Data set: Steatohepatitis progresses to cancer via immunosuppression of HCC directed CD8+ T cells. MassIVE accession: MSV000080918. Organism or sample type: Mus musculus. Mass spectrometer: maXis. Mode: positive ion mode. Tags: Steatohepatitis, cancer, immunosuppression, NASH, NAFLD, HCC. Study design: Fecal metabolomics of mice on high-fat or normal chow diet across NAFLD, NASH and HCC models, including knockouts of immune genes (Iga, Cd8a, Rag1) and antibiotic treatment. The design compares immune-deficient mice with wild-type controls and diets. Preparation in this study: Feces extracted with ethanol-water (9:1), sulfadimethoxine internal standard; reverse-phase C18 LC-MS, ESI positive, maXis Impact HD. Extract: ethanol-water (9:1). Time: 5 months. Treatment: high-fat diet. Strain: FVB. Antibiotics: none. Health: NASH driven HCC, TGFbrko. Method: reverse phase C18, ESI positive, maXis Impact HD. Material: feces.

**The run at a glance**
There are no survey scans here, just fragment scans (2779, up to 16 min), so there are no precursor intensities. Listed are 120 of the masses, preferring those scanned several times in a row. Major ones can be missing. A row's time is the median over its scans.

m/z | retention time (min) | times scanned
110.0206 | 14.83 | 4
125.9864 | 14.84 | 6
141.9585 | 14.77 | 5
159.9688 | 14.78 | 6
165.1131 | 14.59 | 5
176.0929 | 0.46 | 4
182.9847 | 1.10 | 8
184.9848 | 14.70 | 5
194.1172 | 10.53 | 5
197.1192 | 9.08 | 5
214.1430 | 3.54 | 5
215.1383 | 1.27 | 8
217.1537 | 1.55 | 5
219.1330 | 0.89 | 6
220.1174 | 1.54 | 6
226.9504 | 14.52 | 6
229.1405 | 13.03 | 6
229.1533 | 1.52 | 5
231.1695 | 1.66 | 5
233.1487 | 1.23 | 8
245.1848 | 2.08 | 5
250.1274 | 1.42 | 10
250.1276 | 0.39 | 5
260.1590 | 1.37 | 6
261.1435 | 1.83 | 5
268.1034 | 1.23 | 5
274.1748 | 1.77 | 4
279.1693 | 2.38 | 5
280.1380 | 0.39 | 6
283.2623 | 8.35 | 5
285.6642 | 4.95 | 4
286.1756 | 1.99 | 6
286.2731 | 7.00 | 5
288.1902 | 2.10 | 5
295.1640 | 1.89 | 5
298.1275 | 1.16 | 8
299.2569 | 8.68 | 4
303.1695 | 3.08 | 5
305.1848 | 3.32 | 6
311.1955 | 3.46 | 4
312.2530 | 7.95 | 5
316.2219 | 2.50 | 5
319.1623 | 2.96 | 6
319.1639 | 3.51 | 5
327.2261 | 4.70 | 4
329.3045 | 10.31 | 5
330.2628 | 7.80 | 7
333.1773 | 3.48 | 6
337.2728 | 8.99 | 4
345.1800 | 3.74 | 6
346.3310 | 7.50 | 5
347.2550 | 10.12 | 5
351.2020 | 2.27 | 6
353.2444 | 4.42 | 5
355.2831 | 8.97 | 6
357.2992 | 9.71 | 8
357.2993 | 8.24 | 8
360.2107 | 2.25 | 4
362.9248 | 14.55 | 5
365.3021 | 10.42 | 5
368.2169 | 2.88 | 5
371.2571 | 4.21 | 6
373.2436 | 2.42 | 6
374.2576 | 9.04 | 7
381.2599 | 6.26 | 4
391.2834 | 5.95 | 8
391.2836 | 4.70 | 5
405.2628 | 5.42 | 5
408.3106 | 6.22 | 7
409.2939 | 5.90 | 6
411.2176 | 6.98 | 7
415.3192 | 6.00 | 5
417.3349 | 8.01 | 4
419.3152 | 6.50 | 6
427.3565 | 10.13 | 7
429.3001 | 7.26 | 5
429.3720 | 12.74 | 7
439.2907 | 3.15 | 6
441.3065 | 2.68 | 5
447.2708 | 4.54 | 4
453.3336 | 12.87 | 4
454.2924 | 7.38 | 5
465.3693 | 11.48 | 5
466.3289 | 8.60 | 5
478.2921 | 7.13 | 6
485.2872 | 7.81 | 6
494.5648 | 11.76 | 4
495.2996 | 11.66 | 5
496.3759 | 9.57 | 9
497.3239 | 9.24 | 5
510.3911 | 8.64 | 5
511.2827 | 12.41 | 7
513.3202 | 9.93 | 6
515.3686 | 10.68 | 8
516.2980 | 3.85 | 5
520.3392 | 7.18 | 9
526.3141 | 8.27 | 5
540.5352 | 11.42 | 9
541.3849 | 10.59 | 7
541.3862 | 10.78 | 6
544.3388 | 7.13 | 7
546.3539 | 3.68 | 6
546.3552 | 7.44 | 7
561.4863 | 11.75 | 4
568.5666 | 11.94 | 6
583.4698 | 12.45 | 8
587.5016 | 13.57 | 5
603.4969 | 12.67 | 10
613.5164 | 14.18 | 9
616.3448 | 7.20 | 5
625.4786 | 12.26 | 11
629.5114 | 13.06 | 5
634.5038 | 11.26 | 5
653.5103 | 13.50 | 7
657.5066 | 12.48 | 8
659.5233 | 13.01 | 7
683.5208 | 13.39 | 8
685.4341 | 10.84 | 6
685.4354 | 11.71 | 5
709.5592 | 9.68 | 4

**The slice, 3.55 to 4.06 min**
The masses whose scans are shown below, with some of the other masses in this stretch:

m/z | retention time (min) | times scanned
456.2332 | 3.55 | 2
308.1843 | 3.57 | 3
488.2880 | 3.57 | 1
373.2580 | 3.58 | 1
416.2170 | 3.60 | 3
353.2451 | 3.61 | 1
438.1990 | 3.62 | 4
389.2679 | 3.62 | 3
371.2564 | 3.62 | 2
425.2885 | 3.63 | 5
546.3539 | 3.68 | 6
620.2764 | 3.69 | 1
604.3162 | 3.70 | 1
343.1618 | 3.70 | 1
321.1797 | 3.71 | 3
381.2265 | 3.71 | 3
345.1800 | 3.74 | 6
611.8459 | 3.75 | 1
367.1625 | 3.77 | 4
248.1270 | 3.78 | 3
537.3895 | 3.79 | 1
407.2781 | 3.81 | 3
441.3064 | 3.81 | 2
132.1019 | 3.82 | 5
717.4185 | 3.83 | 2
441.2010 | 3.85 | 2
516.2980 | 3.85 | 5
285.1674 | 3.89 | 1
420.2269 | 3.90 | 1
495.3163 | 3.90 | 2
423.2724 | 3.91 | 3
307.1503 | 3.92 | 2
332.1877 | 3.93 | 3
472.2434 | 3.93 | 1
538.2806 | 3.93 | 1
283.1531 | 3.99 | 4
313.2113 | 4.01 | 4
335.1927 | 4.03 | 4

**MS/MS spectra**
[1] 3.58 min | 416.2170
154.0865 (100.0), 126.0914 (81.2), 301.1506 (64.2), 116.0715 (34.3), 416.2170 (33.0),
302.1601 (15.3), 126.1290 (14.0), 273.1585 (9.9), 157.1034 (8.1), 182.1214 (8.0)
Likely formula C22H29N3O5 ([M+H]+, ion C22H30N3O5+). This scan alone may not settle the call. (p = 0.92).
Peaks: m/z 416.2170 precursor | m/z 302.1601 C17H22N2O3+• | m/z 273.1585 C16H21N2O2+ | m/z 154.0865 C8H12NO2+ | m/z 126.0914 C7H12NO+

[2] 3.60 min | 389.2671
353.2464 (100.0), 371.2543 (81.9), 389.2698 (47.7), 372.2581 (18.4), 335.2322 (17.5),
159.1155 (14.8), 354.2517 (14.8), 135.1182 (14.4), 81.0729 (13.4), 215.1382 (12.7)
Composition C24H37O4+; not identified further. This scan alone may not settle the call.

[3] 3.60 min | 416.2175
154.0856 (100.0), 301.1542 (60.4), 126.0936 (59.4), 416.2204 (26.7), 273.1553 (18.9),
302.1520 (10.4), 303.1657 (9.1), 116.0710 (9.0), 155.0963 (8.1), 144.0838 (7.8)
Tentative composition C22H30N3O5+. (p = 0.57).
Peaks: m/z 416.2204 precursor | m/z 302.1520 C21H20NO+ | m/z 301.1542 C17H21N2O3+ | m/z 154.0856 C8H12NO2+ | m/z 116.0710 C5H10NO2+

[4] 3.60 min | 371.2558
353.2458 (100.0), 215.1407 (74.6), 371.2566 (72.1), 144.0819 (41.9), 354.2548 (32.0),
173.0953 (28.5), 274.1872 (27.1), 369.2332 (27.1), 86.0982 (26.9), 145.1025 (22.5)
Precursor loses H2O to 353.2458.

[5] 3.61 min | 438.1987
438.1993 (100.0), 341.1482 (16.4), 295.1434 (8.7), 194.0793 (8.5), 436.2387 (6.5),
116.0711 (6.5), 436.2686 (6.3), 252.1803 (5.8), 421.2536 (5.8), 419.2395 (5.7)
Appears at about the same time as scan 1, and together they fit one molecule, C22H29N3O5, as [M+H]+ there and [M+Na]+ here. So this ion is probably C22H29N3NaO5+.

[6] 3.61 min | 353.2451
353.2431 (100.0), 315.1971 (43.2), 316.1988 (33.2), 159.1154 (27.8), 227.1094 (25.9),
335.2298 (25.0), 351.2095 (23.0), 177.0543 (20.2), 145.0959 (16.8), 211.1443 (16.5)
Tentative composition C19H33N2O4+. This scan alone may not settle the call. Much of the strong signal is not assigned to this ion.

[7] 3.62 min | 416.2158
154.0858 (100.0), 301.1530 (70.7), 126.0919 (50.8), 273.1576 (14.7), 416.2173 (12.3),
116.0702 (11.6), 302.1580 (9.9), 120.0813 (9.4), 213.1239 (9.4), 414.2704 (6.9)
Likely formula C22H29N3O5 ([M+H]+, ion C22H30N3O5+). This scan alone may not settle the call. (p = 0.86).
Peaks: m/z 416.2173 precursor | m/z 301.1530 C17H21N2O3+ | m/z 273.1576 C16H21N2O2+ | m/z 213.1239 C10H17N2O3+ | m/z 154.0858 C8H12NO2+ | m/z 126.0919 C7H12NO+ | m/z 120.0813 C8H10N+ | m/z 116.0702 C5H10NO2+
Ranked candidates for C22H29N3O5 [M+H]+: CCC(=O)N1CCCC1C(=O)NC(Cc1ccccc1)C(=O)N1CCCC1C(=O)O (in silico), p=0.10 | none of these, p=0.90

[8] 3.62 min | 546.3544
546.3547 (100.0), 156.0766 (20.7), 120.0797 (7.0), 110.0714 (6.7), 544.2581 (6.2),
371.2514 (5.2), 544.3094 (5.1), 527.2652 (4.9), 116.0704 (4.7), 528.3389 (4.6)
Composition C30H48N3O6+; not identified further. This scan alone may not settle the call. (p = 0.96).
Peaks: m/z 546.3547 precursor | m/z 528.3389 C30H46N3O5+ | m/z 371.2514 C19H35N2O5+ | m/z 156.0766 C6H10N3O2+ | m/z 120.0797 C8H10N+ | m/z 116.0704 C5H10NO2+ | m/z 110.0714 C5H8N3+

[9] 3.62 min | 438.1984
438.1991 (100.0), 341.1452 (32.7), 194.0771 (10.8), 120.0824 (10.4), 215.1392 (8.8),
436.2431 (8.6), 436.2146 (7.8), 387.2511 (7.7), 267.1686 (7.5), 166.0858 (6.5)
Comes out with scan 1, and together they fit one molecule, C22H29N3O5, as [M+H]+ there and [M+Na]+ here. The ion is then C22H29N3NaO5+.
Peaks: m/z 438.1991 precursor | m/z 341.1452 C17H22N2NaO4+ | m/z 194.0771 C5H12N3O5+ | m/z 166.0858 C9H12NO2+

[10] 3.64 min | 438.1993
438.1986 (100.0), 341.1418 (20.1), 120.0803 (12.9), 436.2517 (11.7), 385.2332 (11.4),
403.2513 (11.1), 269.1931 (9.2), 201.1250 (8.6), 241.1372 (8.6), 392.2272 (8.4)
Appears at about the same time as scan 1, and the two masses fit one molecule, C22H29N3O5, as [M+H]+ there and [M+Na]+ here. So this ion is probably C22H29N3NaO5+.

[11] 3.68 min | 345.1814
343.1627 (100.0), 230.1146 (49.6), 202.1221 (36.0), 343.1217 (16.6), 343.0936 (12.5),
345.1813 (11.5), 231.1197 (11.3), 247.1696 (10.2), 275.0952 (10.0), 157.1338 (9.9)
Tentative composition C19H25N2O4+. This scan alone may not settle the call.

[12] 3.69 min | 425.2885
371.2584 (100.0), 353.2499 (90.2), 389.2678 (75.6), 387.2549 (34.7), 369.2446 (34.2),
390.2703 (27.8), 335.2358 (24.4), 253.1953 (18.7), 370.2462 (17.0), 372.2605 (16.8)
Composition C24H41O6+; not identified further. This scan alone may not settle the call.

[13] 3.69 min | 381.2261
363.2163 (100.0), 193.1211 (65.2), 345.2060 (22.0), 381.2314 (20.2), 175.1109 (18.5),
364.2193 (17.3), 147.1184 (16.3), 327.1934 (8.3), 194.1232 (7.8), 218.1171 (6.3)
Tentative composition C21H33O6+. This scan alone may not settle the call. (p = 0.81).
Peaks: m/z 363.2163 C21H31O5+ | m/z 345.2060 C21H29O4+ | m/z 327.1934 C21H27O3+ | m/z 193.1211 C12H17O2+ | m/z 175.1109 C12H15O+

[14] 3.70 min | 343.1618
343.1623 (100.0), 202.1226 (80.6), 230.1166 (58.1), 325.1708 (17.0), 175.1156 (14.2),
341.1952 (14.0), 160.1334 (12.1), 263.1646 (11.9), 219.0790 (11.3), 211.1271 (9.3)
Likely formula C17H24N2O4 ([M+Na]+, ion C17H24N2NaO4+). This ion alone may not settle the call. (p = 0.89).
Peaks: m/z 343.1623 precursor | m/z 263.1646 C16H23O3+ | m/z 230.1166 C14H16NO2+ | m/z 202.1226 C13H16NO+ | m/z 160.1334 C8H18NO2+

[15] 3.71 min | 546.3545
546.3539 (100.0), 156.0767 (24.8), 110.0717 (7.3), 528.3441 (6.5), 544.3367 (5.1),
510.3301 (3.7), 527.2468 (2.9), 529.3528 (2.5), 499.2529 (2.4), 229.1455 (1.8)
Likely formula C30H47N3O6 ([M+H]+, ion C30H48N3O6+). (p = 0.72). Likely class: Steroids and steroid derivatives.
Peaks: m/z 546.3539 precursor | m/z 529.3528 C30H47N3O5+• | m/z 528.3441 C30H46N3O5+ | m/z 510.3301 C30H44N3O4+ | m/z 156.0767 C6H10N3O2+ | m/z 110.0717 C5H8N3+

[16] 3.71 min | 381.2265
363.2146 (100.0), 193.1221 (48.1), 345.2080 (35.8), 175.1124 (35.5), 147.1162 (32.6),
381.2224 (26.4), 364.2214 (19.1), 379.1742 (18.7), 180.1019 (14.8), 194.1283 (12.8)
Tentative composition C21H33O6+. This scan alone may not settle the call. (p = 0.80).
Peaks: m/z 381.2224 precursor | m/z 364.2214 C21H32O5+• | m/z 363.2146 C21H31O5+ | m/z 193.1221 C12H17O2+ | m/z 175.1124 C12H15O+ | m/z 147.1162 C11H15+

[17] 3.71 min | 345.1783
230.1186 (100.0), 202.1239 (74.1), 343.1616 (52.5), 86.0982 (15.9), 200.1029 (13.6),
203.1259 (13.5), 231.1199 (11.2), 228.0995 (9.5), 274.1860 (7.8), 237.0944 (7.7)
Tentative composition C19H25N2O4+. This scan alone may not settle the call.

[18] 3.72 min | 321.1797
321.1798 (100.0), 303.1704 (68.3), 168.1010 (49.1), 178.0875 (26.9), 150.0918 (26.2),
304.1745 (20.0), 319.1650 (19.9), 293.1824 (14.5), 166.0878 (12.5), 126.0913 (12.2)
Elutes with scan 14, and the two masses fit one molecule, C17H24N2O4, as [M+Na]+ there and [M+H]+ here. So this ion is probably C17H25N2O4+.

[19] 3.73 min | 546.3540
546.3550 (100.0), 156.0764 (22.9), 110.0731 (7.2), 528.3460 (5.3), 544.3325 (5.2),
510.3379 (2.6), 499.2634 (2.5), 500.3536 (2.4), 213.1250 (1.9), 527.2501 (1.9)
Likely formula C30H47N3O6 ([M+H]+, ion C30H48N3O6+). (p = 0.71).
Peaks: m/z 546.3550 precursor | m/z 156.0764 C6H10N3O2+

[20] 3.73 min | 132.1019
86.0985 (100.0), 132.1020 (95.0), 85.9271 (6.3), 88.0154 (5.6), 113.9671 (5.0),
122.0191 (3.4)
Composition C6H14NO2+; not identified further. This scan alone may not settle the call.

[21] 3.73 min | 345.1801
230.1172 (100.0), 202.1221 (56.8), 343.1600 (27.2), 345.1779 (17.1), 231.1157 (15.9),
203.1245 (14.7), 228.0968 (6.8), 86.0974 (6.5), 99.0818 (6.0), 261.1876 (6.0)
Likely formula C19H24N2O4 ([M+H]+, ion C19H25N2O4+). This scan alone may not settle the call. (p = 0.86).
Peaks: m/z 345.1779 precursor | m/z 231.1157 C18H15+ | m/z 230.1172 C14H16NO2+ | m/z 202.1221 C13H16NO+

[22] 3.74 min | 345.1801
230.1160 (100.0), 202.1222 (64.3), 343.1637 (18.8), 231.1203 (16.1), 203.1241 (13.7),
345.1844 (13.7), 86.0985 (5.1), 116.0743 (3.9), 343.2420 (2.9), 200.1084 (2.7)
Likely formula C19H24N2O4 ([M+H]+, ion C19H25N2O4+). This scan alone may not settle the call. (p = 0.85).
Peaks: m/z 230.1160 C14H16NO2+ | m/z 202.1222 C13H16NO+

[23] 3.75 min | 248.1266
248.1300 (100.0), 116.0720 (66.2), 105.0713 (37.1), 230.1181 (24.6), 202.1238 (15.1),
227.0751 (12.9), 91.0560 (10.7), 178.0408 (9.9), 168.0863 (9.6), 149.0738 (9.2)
Unknown.

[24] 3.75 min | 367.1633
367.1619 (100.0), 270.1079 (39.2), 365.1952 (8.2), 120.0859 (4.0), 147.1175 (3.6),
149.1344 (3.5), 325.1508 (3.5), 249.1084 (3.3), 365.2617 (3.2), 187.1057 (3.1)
Appears at about the same time as scan 21, and the two masses fit one molecule, C19H24N2O4, as [M+H]+ there and [M+Na]+ here. The ion is then C19H24N2NaO4+.
Peaks: m/z 367.1619 precursor | m/z 325.1508 C17H22N2NaO3+ | m/z 270.1079 C14H17NNaO3+ | m/z 249.1084 C12H18NaO4+ | m/z 187.1057 C6H16N2NaO3+ | m/z 147.1175 C11H15+

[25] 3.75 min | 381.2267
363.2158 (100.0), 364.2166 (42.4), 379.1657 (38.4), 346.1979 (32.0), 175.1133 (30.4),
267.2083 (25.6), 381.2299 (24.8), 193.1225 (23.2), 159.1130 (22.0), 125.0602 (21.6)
Precursor loses H2O to 363.2158. Fragments with one fitting formula: 125.0602 C7H9O2+.

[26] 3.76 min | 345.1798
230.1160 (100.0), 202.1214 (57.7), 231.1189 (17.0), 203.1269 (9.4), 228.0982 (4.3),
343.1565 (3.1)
Likely formula C19H24N2O4 ([M+H]+, ion C19H25N2O4+). (p = 0.74).
Peaks: m/z 230.1160 C14H16NO2+ | m/z 202.1214 C13H16NO+
Ranked candidates for C19H24N2O4 [M+H]+: CC(C)C(NC(=O)C=Cc1ccccc1)C(=O)N1CCCC1C(=O)O, p=0.16 | O=C(O)C1CCCN1C(=O)C1CCCN1C(=O)CCc1ccccc1 (in silico), p=0.07 | none of these, p=0.77

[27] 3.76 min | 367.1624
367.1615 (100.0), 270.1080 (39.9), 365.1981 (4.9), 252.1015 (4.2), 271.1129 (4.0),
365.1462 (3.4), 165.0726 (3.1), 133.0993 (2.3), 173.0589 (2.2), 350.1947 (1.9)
Appears at about the same time as scan 21, and together they fit one molecule, C19H24N2O4, as [M+H]+ there and [M+Na]+ here. The ion is then C19H24N2NaO4+.
Peaks: m/z 367.1615 precursor | m/z 270.1080 C14H17NNaO3+ | m/z 252.1015 C16H14NO2+ | m/z 173.0589 C11H9O2+

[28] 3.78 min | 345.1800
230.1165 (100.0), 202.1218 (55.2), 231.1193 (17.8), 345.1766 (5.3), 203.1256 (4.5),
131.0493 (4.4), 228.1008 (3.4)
Likely formula C19H24N2O4 ([M+H]+, ion C19H25N2O4+). (p = 0.74).
Peaks: m/z 345.1766 precursor | m/z 230.1165 C14H16NO2+ | m/z 202.1218 C13H16NO+ | m/z 131.0493 C9H7O+
Ranked candidates for C19H24N2O4 [M+H]+: CC(C)C(NC(=O)C=Cc1ccccc1)C(=O)N1CCCC1C(=O)O, p=0.16 | O=C(O)C1CCCN1C(=O)C1CCCN1C(=O)CCc1ccccc1 (in silico), p=0.07 | none of these, p=0.77

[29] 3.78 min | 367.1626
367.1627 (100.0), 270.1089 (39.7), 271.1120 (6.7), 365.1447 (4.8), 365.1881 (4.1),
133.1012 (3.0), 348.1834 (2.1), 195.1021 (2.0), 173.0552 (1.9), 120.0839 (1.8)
Comes out with scan 21, and the two masses fit one molecule, C19H24N2O4, as [M+H]+ there and [M+Na]+ here. That would make the ion C19H24N2NaO4+.
Peaks: m/z 367.1627 precursor | m/z 270.1089 C14H17NNaO3+ | m/z 195.1021 C11H15O3+ | m/z 173.0552 C6H9N2O4+ | m/z 133.1012 C10H13+

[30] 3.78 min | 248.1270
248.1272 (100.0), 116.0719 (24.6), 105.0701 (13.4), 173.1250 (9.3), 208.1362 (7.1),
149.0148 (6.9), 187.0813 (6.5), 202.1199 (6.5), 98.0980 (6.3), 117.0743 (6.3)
Tentative composition C14H18NO3+.

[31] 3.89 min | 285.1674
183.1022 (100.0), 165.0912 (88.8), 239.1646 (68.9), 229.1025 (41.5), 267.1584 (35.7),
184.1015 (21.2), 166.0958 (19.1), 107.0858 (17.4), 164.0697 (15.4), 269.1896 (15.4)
Precursor loses H2O to 267.1584. Fragments with one fitting formula: 107.0858 C8H11+.

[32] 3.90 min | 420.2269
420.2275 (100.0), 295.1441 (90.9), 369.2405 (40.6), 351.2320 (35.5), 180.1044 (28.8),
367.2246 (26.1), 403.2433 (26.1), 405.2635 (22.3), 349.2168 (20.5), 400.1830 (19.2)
Tentative composition C25H30N3O3+.

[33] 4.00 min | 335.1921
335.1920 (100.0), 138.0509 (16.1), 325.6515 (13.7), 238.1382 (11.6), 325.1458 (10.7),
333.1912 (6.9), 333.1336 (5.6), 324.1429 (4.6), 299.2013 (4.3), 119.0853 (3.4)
Tentative composition C16H28N2NaO4+. This scan alone may not settle the call.

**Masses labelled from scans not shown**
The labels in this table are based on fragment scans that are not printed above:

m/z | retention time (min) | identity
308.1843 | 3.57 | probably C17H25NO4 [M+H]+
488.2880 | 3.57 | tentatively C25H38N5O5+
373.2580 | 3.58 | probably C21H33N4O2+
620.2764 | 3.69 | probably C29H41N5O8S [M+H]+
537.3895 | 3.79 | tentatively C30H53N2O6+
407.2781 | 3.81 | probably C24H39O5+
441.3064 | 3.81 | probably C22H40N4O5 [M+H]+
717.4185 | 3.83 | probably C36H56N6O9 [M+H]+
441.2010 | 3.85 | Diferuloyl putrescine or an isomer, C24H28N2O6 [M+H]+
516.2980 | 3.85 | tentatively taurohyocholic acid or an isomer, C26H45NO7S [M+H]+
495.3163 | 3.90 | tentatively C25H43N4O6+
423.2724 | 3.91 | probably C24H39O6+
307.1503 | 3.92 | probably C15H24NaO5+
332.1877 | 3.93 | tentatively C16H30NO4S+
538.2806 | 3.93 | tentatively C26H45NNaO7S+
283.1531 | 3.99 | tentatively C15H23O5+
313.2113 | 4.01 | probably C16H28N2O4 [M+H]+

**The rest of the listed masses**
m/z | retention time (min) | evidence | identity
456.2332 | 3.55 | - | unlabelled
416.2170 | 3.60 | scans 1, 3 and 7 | probably C22H29N3O5 [M+H]+
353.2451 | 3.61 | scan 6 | tentatively C19H33N2O4+ (the spectrum may be mixed)
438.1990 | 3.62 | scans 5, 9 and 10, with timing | probably [M+Na]+ of the molecule that gives 416.2170 (C22H29N3O5)
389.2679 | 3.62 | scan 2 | probably C24H37O4+
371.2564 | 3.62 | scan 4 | unlabelled
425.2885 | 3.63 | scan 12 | probably C24H41O6+
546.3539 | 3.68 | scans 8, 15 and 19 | probably C30H47N3O6 [M+H]+
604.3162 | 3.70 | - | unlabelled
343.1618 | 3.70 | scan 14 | probably C17H24N2O4 [M+Na]+
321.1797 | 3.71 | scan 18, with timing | probably [M+H]+ of the molecule that gives 343.1618 (C17H24N2O4)
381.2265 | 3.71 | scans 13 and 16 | tentatively C21H33O6+
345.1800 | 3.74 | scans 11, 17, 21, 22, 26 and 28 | probably C19H24N2O4 [M+H]+
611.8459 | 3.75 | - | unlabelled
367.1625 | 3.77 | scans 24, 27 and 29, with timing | probably [M+Na]+ of the molecule that gives 345.1800 (C19H24N2O4)
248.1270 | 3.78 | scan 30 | tentatively C14H18NO3+
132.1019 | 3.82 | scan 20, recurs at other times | probably C6H14NO2+ (perhaps background, or a peak's tail)
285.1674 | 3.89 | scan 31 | unlabelled
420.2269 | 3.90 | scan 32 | tentatively C25H30N3O3+
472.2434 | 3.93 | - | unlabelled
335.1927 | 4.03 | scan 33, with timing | probably [M+Na]+ of the molecule that gives 313.2113 (C16H28N2O4)

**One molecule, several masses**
- At 3.60 min, 2 masses probably come from one molecule, C22H29N3O5: 416.2170 [M+H]+ and 438.1990 [M+Na]+.
- At 3.70 min, 2 masses probably come from one molecule, C17H24N2O4: 343.1618 [M+Na]+ and 321.1797 [M+H]+.
- At 3.74 min, 2 masses probably come from one molecule, C19H24N2O4: 345.1800 [M+H]+ and 367.1625 [M+Na]+.
- At 4.01 min, 2 masses probably come from one molecule, C16H28N2O4: 313.2113 [M+H]+ and 335.1927 [M+Na]+.